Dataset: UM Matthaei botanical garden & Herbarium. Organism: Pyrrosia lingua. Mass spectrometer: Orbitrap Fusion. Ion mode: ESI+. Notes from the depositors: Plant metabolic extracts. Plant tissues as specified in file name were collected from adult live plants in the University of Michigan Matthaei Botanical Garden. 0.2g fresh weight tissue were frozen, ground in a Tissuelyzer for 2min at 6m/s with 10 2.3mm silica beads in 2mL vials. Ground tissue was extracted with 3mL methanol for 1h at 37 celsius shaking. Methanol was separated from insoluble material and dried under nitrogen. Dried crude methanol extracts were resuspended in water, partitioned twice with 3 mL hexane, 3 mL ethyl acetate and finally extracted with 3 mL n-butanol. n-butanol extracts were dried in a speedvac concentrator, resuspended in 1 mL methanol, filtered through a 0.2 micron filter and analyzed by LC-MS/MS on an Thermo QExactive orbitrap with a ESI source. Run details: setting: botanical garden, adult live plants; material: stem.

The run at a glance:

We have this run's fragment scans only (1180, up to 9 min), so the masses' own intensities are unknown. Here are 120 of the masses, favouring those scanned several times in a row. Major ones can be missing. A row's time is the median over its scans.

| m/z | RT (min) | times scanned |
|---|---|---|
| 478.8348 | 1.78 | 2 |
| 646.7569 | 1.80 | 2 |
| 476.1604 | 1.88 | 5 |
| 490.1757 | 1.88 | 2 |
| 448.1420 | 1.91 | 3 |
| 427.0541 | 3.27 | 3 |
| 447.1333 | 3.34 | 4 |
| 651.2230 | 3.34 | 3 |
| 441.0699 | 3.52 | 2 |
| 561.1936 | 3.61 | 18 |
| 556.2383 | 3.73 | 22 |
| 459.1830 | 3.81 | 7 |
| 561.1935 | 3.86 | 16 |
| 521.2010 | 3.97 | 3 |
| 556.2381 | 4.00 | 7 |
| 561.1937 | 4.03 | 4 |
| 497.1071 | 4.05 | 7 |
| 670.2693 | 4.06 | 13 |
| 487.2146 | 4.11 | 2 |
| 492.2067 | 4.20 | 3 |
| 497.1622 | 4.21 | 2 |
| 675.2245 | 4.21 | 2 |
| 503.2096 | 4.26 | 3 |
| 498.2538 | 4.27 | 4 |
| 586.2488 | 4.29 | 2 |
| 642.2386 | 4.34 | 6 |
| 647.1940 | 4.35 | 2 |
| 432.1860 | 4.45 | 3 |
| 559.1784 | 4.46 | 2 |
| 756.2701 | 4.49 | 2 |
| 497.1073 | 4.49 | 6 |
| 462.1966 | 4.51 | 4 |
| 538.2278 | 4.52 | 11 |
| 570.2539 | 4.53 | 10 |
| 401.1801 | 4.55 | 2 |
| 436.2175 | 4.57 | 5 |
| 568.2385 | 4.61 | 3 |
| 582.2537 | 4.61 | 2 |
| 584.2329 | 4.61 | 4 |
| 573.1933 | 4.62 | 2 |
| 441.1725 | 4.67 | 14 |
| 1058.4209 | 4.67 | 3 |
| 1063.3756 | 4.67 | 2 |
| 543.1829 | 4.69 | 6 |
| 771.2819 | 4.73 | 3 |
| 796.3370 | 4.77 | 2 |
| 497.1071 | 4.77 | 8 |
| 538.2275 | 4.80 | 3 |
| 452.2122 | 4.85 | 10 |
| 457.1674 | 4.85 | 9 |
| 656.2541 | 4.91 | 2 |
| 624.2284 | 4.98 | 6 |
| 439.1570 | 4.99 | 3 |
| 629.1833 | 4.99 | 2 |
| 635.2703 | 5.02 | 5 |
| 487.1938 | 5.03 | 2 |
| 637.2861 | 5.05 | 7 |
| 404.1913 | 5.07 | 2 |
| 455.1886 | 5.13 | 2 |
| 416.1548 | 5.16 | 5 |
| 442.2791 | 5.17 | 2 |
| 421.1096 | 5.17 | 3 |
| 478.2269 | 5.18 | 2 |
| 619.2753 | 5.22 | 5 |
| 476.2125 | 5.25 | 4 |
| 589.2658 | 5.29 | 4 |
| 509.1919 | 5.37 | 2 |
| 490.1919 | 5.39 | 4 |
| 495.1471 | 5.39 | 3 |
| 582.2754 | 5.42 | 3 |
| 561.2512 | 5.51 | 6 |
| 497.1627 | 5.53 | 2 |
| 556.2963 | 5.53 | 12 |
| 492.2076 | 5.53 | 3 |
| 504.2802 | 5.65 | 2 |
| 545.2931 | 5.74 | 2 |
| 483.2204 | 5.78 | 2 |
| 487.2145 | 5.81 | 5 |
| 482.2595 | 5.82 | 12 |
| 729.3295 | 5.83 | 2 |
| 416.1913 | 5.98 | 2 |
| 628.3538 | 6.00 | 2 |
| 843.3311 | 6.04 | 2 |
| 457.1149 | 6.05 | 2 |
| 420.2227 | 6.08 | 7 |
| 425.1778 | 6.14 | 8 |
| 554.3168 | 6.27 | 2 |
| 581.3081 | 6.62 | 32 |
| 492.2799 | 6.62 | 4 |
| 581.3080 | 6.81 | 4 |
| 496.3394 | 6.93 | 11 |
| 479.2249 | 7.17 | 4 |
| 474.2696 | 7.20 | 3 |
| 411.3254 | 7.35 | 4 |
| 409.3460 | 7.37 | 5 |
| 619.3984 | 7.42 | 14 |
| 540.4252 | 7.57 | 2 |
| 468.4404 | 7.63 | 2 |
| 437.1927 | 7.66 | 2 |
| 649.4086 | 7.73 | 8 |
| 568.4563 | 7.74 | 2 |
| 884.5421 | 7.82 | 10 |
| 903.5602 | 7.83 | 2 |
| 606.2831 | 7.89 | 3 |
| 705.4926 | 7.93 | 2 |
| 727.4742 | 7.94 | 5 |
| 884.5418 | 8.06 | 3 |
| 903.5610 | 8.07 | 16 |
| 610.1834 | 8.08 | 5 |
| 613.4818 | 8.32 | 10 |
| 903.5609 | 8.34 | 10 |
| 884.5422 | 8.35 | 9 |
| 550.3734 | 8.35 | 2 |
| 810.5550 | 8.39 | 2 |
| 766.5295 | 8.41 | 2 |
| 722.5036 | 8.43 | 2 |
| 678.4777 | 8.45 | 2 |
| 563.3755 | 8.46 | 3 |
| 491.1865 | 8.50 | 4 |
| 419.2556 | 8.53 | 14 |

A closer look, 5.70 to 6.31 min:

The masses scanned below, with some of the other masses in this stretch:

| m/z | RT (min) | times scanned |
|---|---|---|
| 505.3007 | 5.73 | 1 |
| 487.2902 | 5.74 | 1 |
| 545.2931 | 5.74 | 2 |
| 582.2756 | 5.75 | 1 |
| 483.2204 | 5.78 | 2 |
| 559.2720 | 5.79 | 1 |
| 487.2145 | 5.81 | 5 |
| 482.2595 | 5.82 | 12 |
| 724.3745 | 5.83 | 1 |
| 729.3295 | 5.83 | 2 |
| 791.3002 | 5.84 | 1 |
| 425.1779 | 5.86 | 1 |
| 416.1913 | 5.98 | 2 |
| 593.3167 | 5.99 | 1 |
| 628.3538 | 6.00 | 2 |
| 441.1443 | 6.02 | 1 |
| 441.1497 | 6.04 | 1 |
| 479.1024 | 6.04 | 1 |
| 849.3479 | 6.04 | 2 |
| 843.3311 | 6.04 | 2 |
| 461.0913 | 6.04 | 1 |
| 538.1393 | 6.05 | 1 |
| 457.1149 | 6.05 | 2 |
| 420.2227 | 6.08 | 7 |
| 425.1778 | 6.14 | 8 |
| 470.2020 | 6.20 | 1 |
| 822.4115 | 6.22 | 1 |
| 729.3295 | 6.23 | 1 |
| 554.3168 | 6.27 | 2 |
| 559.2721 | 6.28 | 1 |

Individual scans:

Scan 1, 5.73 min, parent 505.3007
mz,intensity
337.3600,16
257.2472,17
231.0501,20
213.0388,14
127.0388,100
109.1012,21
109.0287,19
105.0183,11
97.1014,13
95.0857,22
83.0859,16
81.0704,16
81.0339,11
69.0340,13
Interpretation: Ion formula probably C25H45O10+. Estimated probability 0.83.
Peak assignments:
69.0340: C4H5O+
81.0339: C5H5O+
81.0704: C6H9+
83.0859: C6H11+
95.0857: C7H11+
97.1014: C7H13+
105.0183: C3H5O4+
109.0287: C6H5O2+
109.1012: C8H13+
127.0388: C6H7O3+
213.0388: C9H9O6+
231.0501: C9H11O7+
257.2472: C16H33O2+

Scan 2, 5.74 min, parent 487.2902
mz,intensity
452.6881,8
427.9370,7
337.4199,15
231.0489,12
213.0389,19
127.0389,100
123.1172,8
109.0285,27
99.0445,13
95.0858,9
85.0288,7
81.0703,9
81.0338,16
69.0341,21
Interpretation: Ion formula probably C25H43O9+. Estimated probability 0.79.
Peak assignments:
69.0341: C4H5O+
81.0338: C5H5O+
81.0703: C6H9+
85.0288: C4H5O2+
95.0858: C7H11+
99.0445: C5H7O2+
109.0285: C6H5O2+
123.1172: C9H15+
127.0389: C6H7O3+
213.0389: C9H9O6+

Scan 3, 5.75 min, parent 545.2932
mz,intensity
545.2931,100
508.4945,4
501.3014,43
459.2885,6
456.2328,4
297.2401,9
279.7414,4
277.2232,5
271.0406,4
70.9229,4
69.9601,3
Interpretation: Ion formula probably C27H45O11+. This scan alone may not settle the call.

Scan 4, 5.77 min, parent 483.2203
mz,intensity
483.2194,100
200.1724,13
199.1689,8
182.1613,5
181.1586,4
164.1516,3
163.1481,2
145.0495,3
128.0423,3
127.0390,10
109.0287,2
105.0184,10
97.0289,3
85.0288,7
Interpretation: Small ions: 163.1481 C12H19+, 109.0287 C6H5O2+, 105.0184 C3H5O4+, 97.0289 C5H5O2+, 85.0288 C4H5O2+.

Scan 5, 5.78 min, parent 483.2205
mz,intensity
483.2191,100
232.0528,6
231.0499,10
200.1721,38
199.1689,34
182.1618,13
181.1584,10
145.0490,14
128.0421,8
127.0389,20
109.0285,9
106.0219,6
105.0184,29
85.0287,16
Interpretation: Small ions: 109.0285 C6H5O2+, 105.0184 C3H5O4+, 85.0287 C4H5O2+.

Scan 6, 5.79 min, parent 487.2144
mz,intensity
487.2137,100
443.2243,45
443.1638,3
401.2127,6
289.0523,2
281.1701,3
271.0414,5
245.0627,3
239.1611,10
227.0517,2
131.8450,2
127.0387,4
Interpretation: Ion C21H36NaO11+, likely [M+Na]+ of C21H36O11; structure open. Estimated probability 0.80.
Peak assignments:
127.0387: C6H7O3+
227.0517: C8H12NaO6+
239.1611: C12H24NaO3+
245.0627: C8H14NaO7+
271.0414: C9H12NaO8+
289.0523: C9H14NaO9+
443.2243: C20H36NaO9+ (loss of CO2)
487.2137: precursor

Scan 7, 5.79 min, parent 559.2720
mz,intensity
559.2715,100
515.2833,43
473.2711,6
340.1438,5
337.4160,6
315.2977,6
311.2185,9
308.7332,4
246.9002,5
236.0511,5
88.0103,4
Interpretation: Losses from the precursor: CO2 to 515.2833, C3H2O3 to 473.2711.

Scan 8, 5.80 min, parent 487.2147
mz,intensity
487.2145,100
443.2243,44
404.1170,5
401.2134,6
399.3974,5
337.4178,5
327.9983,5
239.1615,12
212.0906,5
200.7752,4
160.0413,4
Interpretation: Ion C21H36NaO11+, likely [M+Na]+ of C21H36O11; structure open. This scan alone may not settle the call. Estimated probability 0.76.
Peak assignments:
239.1615: C12H24NaO3+
401.2134: C18H34NaO8+ (loss of C3H2O3)
443.2243: C20H36NaO9+ (loss of CO2)
487.2145: precursor

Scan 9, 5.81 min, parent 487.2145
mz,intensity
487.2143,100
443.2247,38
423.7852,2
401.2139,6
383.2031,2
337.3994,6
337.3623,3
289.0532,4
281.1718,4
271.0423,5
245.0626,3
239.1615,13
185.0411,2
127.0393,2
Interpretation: Ion C21H36NaO11+, likely [M+Na]+ of C21H36O11; structure open. Estimated probability 0.79.
Peak assignments:
127.0393: C6H7O3+
239.1615: C12H24NaO3+
245.0626: C8H14NaO7+
271.0423: C9H12NaO8+
281.1718: C14H26NaO4+
289.0532: C9H14NaO9+
383.2031: C18H32NaO7+
401.2139: C18H34NaO8+ (loss of C3H2O3)
443.2247: C20H36NaO9+ (loss of CO2)
487.2143: precursor

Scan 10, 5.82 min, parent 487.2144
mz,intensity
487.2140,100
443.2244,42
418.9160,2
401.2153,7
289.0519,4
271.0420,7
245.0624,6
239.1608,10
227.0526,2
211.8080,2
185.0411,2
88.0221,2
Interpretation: Ion C21H36NaO11+, likely [M+Na]+ of C21H36O11; structure open. Estimated probability 0.81.
Peak assignments:
227.0526: C8H12NaO6+
239.1608: C12H24NaO3+
245.0624: C8H14NaO7+
271.0420: C9H12NaO8+
289.0519: C9H14NaO9+
401.2153: C18H34NaO8+ (loss of C3H2O3)
443.2244: C20H36NaO9+ (loss of CO2)
487.2140: precursor

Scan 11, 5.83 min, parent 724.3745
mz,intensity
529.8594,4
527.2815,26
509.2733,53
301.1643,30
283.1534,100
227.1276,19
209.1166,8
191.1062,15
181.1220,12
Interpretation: Ion C33H58NO16+, likely [M+NH4]+ of C33H54O16; structure open. This scan alone may not settle the call. Estimated probability 0.74.
Peak assignments:
181.1220: C11H17O2+
191.1062: C12H15O2+
209.1166: C12H17O3+
227.1276: C12H19O4+
283.1534: C15H23O5+
301.1643: C15H25O6+

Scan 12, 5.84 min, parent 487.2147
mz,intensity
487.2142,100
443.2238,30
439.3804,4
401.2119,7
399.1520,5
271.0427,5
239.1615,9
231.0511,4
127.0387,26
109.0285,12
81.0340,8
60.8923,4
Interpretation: Ion C21H36NaO11+, likely [M+Na]+ of C21H36O11; structure open. This scan alone may not settle the call. Estimated probability 0.76.
Peak assignments:
81.0340: C5H5O+
109.0285: C6H5O2+
127.0387: C6H7O3+
231.0511: C9H11O7+
239.1615: C12H24NaO3+
271.0427: C9H12NaO8+
443.2238: C20H36NaO9+ (loss of CO2)
487.2142: precursor

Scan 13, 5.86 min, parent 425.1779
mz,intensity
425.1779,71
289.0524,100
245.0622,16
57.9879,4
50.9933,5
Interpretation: Ion formula probably C19H30NaO9+. Estimated probability 0.58.
Peak assignments:
245.0622: C8H14NaO7+
289.0524: C9H14NaO9+
425.1779: precursor
Chance of each structure for C19H30O9 [M+Na]+:
0.23 C=CC(C)(CCC=C(C)C)OC1OC(COC(=O)CC(=O)O)C(O)C(O)C1O
0.04 CC(C)=CCCC(C)=CCOC1OC(COC(=O)CC(=O)O)C(O)C(O)C1O
0.73 something else

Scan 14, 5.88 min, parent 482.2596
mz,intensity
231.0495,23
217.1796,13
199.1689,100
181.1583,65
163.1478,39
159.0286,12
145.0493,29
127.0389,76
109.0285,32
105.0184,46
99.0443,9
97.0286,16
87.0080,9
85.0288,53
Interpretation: Appears at about the same time as scan 6, and the two masses fit one molecule, C21H36O11, as [M+Na]+ there and [M+NH4]+ here. That would make the ion C21H40NO11+.
Peak assignments:
85.0288: C4H5O2+
87.0080: C3H3O3+
97.0286: C5H5O2+
99.0443: C5H7O2+
105.0184: C3H5O4+
109.0285: C6H5O2+
127.0389: C6H7O3+
145.0493: C6H9O4+
159.0286: C6H7O5+
163.1478: C12H19+
181.1583: C12H21O+
199.1689: C12H23O2+
217.1796: C12H25O3+
231.0495: C9H11O7+

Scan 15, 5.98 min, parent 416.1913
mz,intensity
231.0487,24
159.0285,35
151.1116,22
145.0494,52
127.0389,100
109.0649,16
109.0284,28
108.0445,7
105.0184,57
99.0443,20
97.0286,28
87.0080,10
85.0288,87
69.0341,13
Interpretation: [M+NH4]+ of C19H26O9; a weak lead is Cc1ccc(C(C)C)cc1OC1OC(COC(=O)CC(=O)O)C(O)C(O)C1O or something close to it. Estimated probability 0.51.
Peak assignments:
69.0341: C4H5O+
85.0288: C4H5O2+
87.0080: C3H3O3+
97.0286: C5H5O2+
99.0443: C5H7O2+
105.0184: C3H5O4+
109.0284: C6H5O2+
109.0649: C7H9O+
127.0389: C6H7O3+
145.0494: C6H9O4+
151.1116: C10H15O+
159.0285: C6H7O5+
Chance of each structure for C19H26O9 [M+NH4]+:
0.26 Cc1ccc(C(C)C)cc1OC1OC(COC(=O)CC(=O)O)C(O)C(O)C1O
0.03 Cc1ccc(C(C)C)c(OC2OC(COC(=O)CC(=O)O)C(O)C(O)C2O)c1 (in silico)
0.71 something else

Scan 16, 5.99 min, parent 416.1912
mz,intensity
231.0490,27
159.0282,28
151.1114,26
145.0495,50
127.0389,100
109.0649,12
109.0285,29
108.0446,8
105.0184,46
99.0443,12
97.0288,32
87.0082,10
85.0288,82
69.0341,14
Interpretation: [M+NH4]+ of C19H26O9; a weak lead is Cc1ccc(C(C)C)cc1OC1OC(COC(=O)CC(=O)O)C(O)C(O)C1O or something close to it. Estimated probability 0.51.
Peak assignments:
69.0341: C4H5O+
85.0288: C4H5O2+
87.0082: C3H3O3+
97.0288: C5H5O2+
99.0443: C5H7O2+
105.0184: C3H5O4+
109.0285: C6H5O2+
109.0649: C7H9O+
127.0389: C6H7O3+
145.0495: C6H9O4+
151.1114: C10H15O+
159.0282: C6H7O5+
231.0490: C9H11O7+
Chance of each structure for C19H26O9 [M+NH4]+:
0.26 Cc1ccc(C(C)C)cc1OC1OC(COC(=O)CC(=O)O)C(O)C(O)C1O
0.03 Cc1ccc(C(C)C)c(OC2OC(COC(=O)CC(=O)O)C(O)C(O)C2O)c1 (in silico)
0.71 something else

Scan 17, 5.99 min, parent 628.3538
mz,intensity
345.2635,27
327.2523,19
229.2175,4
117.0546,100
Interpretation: Ion C28H54NO14+, likely [M+NH4]+ of C28H50O14; structure open. This scan alone may not settle the call. Estimated probability 0.84.
Peak assignments:
117.0546: C5H9O3+
229.2175: C14H29O2+
327.2523: C19H35O4+
345.2635: C19H37O5+

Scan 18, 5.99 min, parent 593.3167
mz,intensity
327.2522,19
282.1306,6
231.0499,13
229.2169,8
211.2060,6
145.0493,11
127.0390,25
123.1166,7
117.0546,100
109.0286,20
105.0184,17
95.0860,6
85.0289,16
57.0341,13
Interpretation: Ranked ion formulas (unconfirmed): C28H49O13+, score 0.80; C32H51O6P2+, score 0.09. The first would be C28H48O13 as [M+H]+. Under C28H49O13+: peaks explained: 327.2522 C19H35O4+, 231.0499 C9H11O7+, 229.2169 C14H29O2+, 211.2060 C14H27O+, 145.0493 C6H9O4+, 127.0390 C6H7O3+, 123.1166 C9H15+, 117.0546 C5H9O3+, 109.0286 C6H5O2+, 105.0184 C3H5O4+, 95.0860 C7H11+, 85.0289 C4H5O2+, 57.0341 C3H5O+.

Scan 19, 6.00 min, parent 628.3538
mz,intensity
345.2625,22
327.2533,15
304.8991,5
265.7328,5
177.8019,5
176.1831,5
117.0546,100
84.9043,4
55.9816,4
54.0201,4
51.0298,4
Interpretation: Ion C28H54NO14+, likely [M+NH4]+ of C28H50O14; structure open. This scan alone may not settle the call. Estimated probability 0.88.
Peak assignments:
117.0546: C5H9O3+
327.2533: C19H35O4+
345.2625: C19H37O5+

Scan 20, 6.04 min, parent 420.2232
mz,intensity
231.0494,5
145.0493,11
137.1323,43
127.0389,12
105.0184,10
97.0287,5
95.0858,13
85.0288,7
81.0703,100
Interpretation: Ion C19H34NO9+, likely [M+NH4]+ of C19H30O9; structure open. Estimated probability 0.98.
Peak assignments:
81.0703: C6H9+
85.0288: C4H5O2+
95.0858: C7H11+
97.0287: C5H5O2+
105.0184: C3H5O4+
127.0389: C6H7O3+
137.1323: C10H17+
145.0493: C6H9O4+
231.0494: C9H11O7+
Chance of each structure for C19H30O9 [M+NH4]+:
0.44 C=CC(C)(CCC=C(C)C)OC1OC(COC(=O)CC(=O)O)C(O)C(O)C1O
0.33 CC(C)=CCCC(C)=CCOC1OC(COC(=O)CC(=O)O)C(O)C(O)C1O
0.23 something else

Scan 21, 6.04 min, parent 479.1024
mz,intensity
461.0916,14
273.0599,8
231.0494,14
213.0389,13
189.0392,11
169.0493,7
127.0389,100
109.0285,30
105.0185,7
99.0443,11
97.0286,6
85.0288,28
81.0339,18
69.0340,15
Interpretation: Ion formula probably C18H23O15+. Estimated probability 0.77.
Peak assignments:
69.0340: C4H5O+
81.0339: C5H5O+
85.0288: C4H5O2+
97.0286: C5H5O2+
99.0443: C5H7O2+
105.0185: C3H5O4+
109.0285: C6H5O2+
127.0389: C6H7O3+
169.0493: C8H9O4+
189.0392: C7H9O6+
213.0389: C9H9O6+
231.0494: C9H11O7+
273.0599: C11H13O8+
461.0916: C18H21O14+ (loss of H2O)

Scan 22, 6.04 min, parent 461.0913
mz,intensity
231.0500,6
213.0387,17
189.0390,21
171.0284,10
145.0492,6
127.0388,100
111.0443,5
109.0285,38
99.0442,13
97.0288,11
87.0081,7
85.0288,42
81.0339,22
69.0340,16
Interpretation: Ion formula probably C18H21O14+. Estimated probability 0.75.
Peak assignments:
69.0340: C4H5O+
81.0339: C5H5O+
85.0288: C4H5O2+
87.0081: C3H3O3+
97.0288: C5H5O2+
99.0442: C5H7O2+
109.0285: C6H5O2+
111.0443: C6H7O2+
127.0388: C6H7O3+
145.0492: C6H9O4+
171.0284: C7H7O5+
189.0390: C7H9O6+
213.0387: C9H9O6+
231.0500: C9H11O7+

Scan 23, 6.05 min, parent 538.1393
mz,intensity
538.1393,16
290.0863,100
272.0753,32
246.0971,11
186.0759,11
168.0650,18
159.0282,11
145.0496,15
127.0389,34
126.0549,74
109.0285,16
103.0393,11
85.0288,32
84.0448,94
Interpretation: Ion formula probably C20H28NO16+. Estimated probability 0.75.
Peak assignments:
84.0448: C4H6NO+
85.0288: C4H5O2+
103.0393: C4H7O3+
109.0285: C6H5O2+
126.0549: C6H8NO2+
127.0389: C6H7O3+
145.0496: C6H9O4+
159.0282: C6H7O5+
168.0650: C8H10NO3+
186.0759: C8H12NO4+
246.0971: C10H16NO6+
272.0753: C11H14NO7+
290.0863: C11H16NO8+
538.1393: precursor

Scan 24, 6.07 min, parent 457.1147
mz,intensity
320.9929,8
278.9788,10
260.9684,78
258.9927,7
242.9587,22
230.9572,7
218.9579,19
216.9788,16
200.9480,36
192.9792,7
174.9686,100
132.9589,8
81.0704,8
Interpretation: Ranked ion formulas (unconfirmed): C19H22N4NaO6S+, score 0.08. Small ions: 81.0704 C6H9+.

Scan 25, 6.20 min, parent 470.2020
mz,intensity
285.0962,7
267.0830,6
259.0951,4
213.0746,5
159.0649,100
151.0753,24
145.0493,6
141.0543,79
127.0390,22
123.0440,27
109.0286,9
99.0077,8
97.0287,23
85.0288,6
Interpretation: Ion formula probably C22H32NO10+. This ion alone may not settle the call. Estimated probability 0.79.
Peak assignments:
85.0288: C4H5O2+
97.0287: C5H5O2+
99.0077: C4H3O3+
109.0286: C6H5O2+
123.0440: C7H7O2+
127.0390: C6H7O3+
141.0543: C7H9O3+
145.0493: C6H9O4+
151.0753: C9H11O2+
159.0649: C7H11O4+
285.0962: C13H17O7+

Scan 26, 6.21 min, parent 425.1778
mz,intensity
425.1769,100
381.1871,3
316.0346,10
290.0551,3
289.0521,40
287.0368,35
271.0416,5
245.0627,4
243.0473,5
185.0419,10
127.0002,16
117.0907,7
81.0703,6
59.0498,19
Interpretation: Elutes with scan 20, and the two masses fit one molecule, C19H30O9, as [M+NH4]+ there and [M+Na]+ here. So this ion is probably C19H30NaO9+.
Peak assignments:
59.0498: C3H7O+
81.0703: C6H9+
117.0907: C6H13O2+
127.0002: C3H4NaO4+
185.0419: C6H10NaO5+
243.0473: C8H12NaO7+
245.0627: C8H14NaO7+
271.0416: C9H12NaO8+
287.0368: C9H12NaO9+
289.0521: C9H14NaO9+
381.1871: C18H30NaO7+ (loss of CO2)
425.1769: precursor
Chance of each structure for C19H30O9 [M+Na]+:
0.21 C=CC(C)(CCC=C(C)C)OC1OC(COC(=O)CC(=O)O)C(O)C(O)C1O
0.15 CC(C)=CCCC(C)=CCOC1OC(COC(=O)CC(=O)O)C(O)C(O)C1O
0.64 something else

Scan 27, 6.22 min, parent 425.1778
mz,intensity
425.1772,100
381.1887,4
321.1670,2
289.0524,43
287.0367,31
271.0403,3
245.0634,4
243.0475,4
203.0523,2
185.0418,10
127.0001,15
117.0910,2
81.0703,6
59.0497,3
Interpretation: Comes out with scan 20, and together they fit one molecule, C19H30O9, as [M+NH4]+ there and [M+Na]+ here. So this ion is probably C19H30NaO9+.
Peak assignments:
59.0497: C3H7O+
81.0703: C6H9+
117.0910: C6H13O2+
127.0001: C3H4NaO4+
185.0418: C6H10NaO5+
203.0523: C6H12NaO6+
243.0475: C8H12NaO7+
245.0634: C8H14NaO7+
287.0367: C9H12NaO9+
289.0524: C9H14NaO9+
321.1670: C16H26NaO5+
381.1887: C18H30NaO7+ (loss of CO2)
425.1772: precursor
Chance of each structure for C19H30O9 [M+Na]+:
0.49 C=CC(C)(CCC=C(C)C)OC1OC(COC(=O)CC(=O)O)C(O)C(O)C1O
0.18 CC(C)=CCCC(C)=CCOC1OC(COC(=O)CC(=O)O)C(O)C(O)C1O
0.33 something else

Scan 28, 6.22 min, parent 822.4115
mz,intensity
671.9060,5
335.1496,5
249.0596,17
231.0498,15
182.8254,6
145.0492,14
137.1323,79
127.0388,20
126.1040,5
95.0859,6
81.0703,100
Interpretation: Ion formula probably C38H64NO18+. Estimated probability 0.58.
Peak assignments:
81.0703: C6H9+
95.0859: C7H11+
127.0388: C6H7O3+
137.1323: C10H17+
145.0492: C6H9O4+
231.0498: C9H11O7+
249.0596: C9H13O8+
335.1496: C18H23O6+

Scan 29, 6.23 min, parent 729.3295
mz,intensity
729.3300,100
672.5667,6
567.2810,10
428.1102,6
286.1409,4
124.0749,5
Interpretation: Ion formula probably C33H54NaO16+. This ion alone may not settle the call.

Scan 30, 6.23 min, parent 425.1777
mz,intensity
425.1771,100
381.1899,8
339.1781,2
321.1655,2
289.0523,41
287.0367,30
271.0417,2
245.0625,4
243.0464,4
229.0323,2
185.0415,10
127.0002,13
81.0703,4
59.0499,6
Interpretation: Appears at about the same time as scan 20, and together they fit one molecule, C19H30O9, as [M+NH4]+ there and [M+Na]+ here. [M+Na]+ of C19H30O9; a weak lead is C=CC(C)(CCC=C(C)C)OC1OC(COC(=O)CC(=O)O)C(O)C(O)C1O or something close to it. Estimated probability 0.50.
Peak assignments:
59.0499: C3H7O+
81.0703: C6H9+
127.0002: C3H4NaO4+
185.0415: C6H10NaO5+
229.0323: C7H10NaO7+
245.0625: C8H14NaO7+
271.0417: C9H12NaO8+
287.0367: C9H12NaO9+
289.0523: C9H14NaO9+
339.1781: C16H28NaO6+ (loss of C3H2O3)
381.1899: C18H30NaO7+ (loss of CO2)
425.1771: precursor
Chance of each structure for C19H30O9 [M+Na]+:
0.24 C=CC(C)(CCC=C(C)C)OC1OC(COC(=O)CC(=O)O)C(O)C(O)C1O
0.16 CC(C)=CCCC(C)=CCOC1OC(COC(=O)CC(=O)O)C(O)C(O)C1O
0.60 something else

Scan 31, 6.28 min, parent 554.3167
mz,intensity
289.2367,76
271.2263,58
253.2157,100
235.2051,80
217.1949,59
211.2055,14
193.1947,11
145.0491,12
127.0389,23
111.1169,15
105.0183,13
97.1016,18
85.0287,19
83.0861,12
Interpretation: Ion C25H48NO12+, likely [M+NH4]+ of C25H44O12; structure open. Estimated probability 0.97.
Peak assignments:
83.0861: C6H11+
85.0287: C4H5O2+
97.1016: C7H13+
105.0183: C3H5O4+
111.1169: C8H15+
127.0389: C6H7O3+
145.0491: C6H9O4+
193.1947: C14H25+
211.2055: C14H27O+
217.1949: C16H25+
235.2051: C16H27O+
253.2157: C16H29O2+
271.2263: C16H31O3+
289.2367: C16H33O4+

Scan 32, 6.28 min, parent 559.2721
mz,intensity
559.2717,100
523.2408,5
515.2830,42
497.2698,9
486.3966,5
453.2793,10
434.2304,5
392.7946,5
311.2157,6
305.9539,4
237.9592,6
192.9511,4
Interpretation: Elutes with scan 31, and together they fit one molecule, C25H44O12, as [M+NH4]+ there and [M+Na]+ here. That would make the ion C25H44NaO12+.
Peak assignments:
434.2304: C24H34O7+•
515.2830: C24H44NaO10+ (loss of CO2)
559.2717: precursor

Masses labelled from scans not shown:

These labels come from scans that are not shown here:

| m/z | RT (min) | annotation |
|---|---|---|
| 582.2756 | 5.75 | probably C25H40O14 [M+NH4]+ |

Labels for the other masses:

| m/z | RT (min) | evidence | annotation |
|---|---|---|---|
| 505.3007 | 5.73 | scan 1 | tentatively C25H45O10+ |
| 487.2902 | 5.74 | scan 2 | tentatively C25H43O9+ |
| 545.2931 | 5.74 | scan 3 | tentatively C27H45O11+ |
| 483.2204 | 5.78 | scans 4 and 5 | unlabelled |
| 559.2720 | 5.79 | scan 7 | unlabelled |
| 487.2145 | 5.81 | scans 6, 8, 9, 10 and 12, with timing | probably [M+Na]+ of the molecule that gives 482.2595 (C21H36O11) |
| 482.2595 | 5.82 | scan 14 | probably C21H36O11 [M+NH4]+ |
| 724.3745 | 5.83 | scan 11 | probably C33H54O16 [M+NH4]+ |
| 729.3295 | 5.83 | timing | probably [M+Na]+ of the molecule that gives 724.3745 (C33H54O16) |
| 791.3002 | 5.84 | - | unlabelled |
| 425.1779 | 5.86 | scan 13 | tentatively C19H30NaO9+ |
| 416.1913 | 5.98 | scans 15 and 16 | tentatively Cc1ccc(C(C)C)cc1OC1OC(COC(=O)CC(=O)O)C(O)C(O)C1O or an isomer, C19H26O9 [M+NH4]+ |
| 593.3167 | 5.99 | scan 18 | unlabelled |
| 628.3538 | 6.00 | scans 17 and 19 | probably C28H50O14 [M+NH4]+ |
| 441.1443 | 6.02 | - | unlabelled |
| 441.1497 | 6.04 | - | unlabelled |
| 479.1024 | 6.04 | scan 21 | tentatively C18H23O15+ |
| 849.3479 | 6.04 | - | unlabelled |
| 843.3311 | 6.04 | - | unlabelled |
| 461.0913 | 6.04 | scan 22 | tentatively C18H21O14+ |
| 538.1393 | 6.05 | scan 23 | tentatively C20H28NO16+ |
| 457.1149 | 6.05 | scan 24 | unlabelled |
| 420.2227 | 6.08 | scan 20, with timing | probably [M+NH4]+ of the molecule that gives 425.1778 (C19H30O9) |
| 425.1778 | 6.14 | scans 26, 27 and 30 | tentatively C=CC(C)(CCC=C(C)C)OC1OC(COC(=O)CC(=O)O)C(O)C(O)C1O or an isomer, C19H30O9 [M+Na]+ |
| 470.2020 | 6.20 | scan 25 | tentatively C22H32NO10+ |
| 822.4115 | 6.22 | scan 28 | tentatively C38H64NO18+ |
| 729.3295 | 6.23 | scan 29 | tentatively C33H54NaO16+ |
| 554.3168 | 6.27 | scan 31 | probably C25H44O12 [M+NH4]+ |
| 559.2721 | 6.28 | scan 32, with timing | probably [M+Na]+ of the molecule that gives 554.3168 (C25H44O12) |

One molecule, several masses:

- At 5.82 min, 2 masses probably come from one molecule, C21H36O11: 482.2595 [M+NH4]+ and 487.2145 [M+Na]+.
- At 5.83 min, 2 masses probably come from one molecule, C33H54O16: 724.3745 [M+NH4]+ and 729.3295 [M+Na]+.
- At 6.14 min, 2 masses probably come from one molecule, tentatively C=CC(C)(CCC=C(C)C)OC1OC(COC(=O)CC(=O)O)C(O)C(O)C1O or an isomer (C19H30O9): 425.1778 [M+Na]+ and 420.2227 [M+NH4]+.
- At 6.27 min, 2 masses probably come from one molecule, C25H44O12: 554.3168 [M+NH4]+ and 559.2721 [M+Na]+.